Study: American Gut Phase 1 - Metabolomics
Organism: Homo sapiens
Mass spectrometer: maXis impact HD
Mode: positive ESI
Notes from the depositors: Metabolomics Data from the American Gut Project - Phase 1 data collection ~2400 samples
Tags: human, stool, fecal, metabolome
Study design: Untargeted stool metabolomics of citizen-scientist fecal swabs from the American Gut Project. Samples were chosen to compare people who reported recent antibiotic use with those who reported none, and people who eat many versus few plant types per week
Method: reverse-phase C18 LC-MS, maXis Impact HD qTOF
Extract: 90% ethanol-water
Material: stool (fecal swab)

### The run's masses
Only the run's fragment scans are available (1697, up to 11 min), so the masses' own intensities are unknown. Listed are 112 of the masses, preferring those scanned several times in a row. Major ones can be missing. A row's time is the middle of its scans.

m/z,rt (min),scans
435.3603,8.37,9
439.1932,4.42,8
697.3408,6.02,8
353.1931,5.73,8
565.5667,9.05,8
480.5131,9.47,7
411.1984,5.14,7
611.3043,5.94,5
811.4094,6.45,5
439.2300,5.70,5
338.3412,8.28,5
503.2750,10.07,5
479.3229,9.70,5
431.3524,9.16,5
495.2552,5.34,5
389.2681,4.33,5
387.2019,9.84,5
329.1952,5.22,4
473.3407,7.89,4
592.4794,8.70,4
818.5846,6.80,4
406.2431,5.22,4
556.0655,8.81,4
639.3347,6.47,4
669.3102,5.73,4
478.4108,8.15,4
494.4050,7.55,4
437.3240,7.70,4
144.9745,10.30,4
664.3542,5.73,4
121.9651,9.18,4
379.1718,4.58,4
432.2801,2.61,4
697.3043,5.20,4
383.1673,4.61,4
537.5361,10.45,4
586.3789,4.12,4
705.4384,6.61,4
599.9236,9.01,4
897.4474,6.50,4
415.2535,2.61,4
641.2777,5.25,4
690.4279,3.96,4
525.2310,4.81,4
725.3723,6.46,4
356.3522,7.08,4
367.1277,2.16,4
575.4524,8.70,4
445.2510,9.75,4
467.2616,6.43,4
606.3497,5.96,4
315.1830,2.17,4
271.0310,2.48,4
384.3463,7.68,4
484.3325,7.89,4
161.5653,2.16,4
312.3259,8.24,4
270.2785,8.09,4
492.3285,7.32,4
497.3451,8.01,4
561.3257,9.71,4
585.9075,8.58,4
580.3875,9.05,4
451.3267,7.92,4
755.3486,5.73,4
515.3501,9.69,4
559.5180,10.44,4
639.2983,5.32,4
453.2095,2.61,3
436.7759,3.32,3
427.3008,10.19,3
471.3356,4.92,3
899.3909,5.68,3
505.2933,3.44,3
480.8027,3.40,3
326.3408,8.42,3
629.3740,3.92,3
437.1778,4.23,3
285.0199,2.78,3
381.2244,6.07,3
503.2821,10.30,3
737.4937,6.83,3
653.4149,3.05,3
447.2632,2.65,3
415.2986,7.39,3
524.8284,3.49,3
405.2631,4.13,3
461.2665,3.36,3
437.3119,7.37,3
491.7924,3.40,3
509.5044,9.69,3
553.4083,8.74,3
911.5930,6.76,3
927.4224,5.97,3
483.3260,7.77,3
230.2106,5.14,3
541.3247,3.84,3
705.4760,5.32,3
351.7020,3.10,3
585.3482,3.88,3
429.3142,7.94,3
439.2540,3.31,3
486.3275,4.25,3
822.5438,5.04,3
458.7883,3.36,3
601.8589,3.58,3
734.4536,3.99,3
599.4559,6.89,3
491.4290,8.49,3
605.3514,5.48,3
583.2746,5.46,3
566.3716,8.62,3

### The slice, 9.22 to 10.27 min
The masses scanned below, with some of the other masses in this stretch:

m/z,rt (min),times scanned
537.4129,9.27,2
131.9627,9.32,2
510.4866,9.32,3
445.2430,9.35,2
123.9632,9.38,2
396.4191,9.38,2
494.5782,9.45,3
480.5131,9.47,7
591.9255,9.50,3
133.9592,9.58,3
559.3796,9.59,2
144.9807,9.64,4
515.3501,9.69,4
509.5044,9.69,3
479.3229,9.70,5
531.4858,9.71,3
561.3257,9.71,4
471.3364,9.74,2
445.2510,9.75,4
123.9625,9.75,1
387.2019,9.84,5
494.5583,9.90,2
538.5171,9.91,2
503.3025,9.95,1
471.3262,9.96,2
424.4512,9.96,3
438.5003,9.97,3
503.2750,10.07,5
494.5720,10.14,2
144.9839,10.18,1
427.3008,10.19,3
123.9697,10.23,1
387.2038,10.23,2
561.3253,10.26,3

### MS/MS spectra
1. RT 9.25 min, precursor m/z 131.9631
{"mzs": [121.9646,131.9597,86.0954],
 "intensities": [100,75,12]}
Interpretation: Likely inorganic or metal-containing ion. This scan alone may not settle the call. Confidence 0.52.

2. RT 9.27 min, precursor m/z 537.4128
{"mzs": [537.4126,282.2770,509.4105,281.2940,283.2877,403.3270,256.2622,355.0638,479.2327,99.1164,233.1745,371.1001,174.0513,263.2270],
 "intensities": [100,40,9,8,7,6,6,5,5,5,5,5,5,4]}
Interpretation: Best ion formula, uncertain: C30H58NaO6+. Another ion of the same compound would help confirm this.

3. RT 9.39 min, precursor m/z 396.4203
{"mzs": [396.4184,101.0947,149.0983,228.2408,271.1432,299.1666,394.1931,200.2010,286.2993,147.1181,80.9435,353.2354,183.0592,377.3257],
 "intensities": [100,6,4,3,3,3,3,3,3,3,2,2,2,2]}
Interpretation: Best ion formula, uncertain: C26H54NO+. This scan alone may not settle the call.

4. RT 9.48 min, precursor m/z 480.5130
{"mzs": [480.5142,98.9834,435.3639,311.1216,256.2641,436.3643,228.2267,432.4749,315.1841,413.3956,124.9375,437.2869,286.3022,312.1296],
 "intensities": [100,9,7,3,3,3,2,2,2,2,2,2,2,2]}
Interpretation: Best ion formula, uncertain: C32H66NO+. This scan alone may not settle the call.

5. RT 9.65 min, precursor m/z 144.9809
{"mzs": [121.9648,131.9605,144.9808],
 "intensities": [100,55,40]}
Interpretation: Likely inorganic or metal-containing ion. Confidence 0.80.

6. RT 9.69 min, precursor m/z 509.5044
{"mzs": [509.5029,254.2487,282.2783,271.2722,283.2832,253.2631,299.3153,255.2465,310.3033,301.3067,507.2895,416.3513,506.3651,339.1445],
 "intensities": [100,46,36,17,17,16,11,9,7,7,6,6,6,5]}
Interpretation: Best ion formula, uncertain: C32H65N2O2+. Confidence 0.58.
Assigned peaks:
  509.5029 C32H65N2O2+ (precursor)
  282.2783 C18H36NO+
  271.2722 C16H35N2O+
  254.2487 C16H32NO+
  253.2631 C16H33N2+
Structure candidates for C32H64N2O2 [M+H]+, most likely first:
  0.09 N-[2-(tetradecanoylamino)ethyl]hexadecanamide, CCCCCCCCCCCCCCCC(=O)NCCNC(=O)CCCCCCCCCCCCC
  0.03 N-[4-(tetradecanoylamino)butyl]tetradecanamide, CCCCCCCCCCCCCC(=O)NCCCCNC(=O)CCCCCCCCCCCCC
  0.88 other

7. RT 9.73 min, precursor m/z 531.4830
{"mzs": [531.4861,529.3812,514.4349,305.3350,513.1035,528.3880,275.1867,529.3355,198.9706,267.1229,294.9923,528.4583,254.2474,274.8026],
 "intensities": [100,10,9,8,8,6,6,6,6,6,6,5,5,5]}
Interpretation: Best ion formula, uncertain: C32H64N2NaO2+. Another ion of the same compound would help confirm this.

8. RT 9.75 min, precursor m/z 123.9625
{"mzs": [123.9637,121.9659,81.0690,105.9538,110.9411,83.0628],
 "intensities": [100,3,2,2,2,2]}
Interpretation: Likely inorganic or metal-containing ion. Confidence 0.65.

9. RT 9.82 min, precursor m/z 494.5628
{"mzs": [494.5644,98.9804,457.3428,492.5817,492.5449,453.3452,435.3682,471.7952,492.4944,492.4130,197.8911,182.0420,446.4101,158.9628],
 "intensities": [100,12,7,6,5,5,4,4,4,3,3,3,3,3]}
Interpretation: Best ion formula, uncertain: C34H72N+. This scan alone may not settle the call.

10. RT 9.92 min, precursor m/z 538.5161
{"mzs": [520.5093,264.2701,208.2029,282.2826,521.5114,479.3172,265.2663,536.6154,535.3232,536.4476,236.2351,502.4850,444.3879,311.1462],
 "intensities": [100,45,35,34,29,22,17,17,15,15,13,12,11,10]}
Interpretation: Tentatively the lipid Cer 34:1;O2 (C34H67NO3, [M+H]+).

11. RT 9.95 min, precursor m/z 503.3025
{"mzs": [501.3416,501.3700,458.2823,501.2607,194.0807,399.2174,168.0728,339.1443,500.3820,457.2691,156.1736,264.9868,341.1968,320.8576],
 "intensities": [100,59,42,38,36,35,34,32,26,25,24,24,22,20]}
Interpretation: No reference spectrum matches. No confident formula. Losses from the precursor: CH3NO to 458.2823. Small ions: 156.1736 C10H22N+.

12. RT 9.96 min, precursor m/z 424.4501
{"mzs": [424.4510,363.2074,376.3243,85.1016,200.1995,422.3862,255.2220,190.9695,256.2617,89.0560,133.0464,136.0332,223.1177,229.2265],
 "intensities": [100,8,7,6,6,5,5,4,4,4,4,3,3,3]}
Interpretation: Best ion formula, uncertain: C28H58NO+. This scan alone may not settle the call.

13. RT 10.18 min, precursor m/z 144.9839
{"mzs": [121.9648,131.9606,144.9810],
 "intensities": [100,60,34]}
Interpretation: Best ion formula, uncertain: C5H2N2NaS+. This scan alone may not settle the call. Much of the strong signal is not assigned to this ion.

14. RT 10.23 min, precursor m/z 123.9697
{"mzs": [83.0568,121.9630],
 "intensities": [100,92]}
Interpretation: Likely inorganic or metal-containing ion. This scan alone may not settle the call. Confidence 0.61.

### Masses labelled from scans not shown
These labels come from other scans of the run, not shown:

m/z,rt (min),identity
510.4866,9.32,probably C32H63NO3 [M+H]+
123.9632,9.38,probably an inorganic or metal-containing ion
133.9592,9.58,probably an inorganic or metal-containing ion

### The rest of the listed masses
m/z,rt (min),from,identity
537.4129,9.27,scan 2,tentatively C30H58NaO6+
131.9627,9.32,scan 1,probably an inorganic or metal-containing ion
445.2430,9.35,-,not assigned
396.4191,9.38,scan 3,tentatively C26H54NO+
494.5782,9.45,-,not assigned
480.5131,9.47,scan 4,tentatively C32H66NO+
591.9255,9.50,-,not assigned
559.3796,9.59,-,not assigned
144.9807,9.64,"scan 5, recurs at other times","probably an inorganic or metal-containing ion (perhaps background, or a peak's tail)"
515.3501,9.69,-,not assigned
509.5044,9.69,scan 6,tentatively C32H65N2O2+
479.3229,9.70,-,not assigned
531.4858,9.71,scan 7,tentatively C32H64N2NaO2+
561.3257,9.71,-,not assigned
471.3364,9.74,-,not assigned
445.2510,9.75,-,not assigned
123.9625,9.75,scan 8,probably an inorganic or metal-containing ion
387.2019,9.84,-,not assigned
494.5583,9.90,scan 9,tentatively C34H72N+
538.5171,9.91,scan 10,"tentatively Cer 34:1;O2, C34H67NO3 [M+H]+"
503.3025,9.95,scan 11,not assigned
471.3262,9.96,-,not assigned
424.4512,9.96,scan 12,tentatively C28H58NO+
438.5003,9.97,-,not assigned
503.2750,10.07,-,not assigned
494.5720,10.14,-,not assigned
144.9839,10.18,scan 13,tentatively C5H2N2NaS+ (the spectrum may be mixed)
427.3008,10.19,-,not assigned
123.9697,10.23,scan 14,probably an inorganic or metal-containing ion
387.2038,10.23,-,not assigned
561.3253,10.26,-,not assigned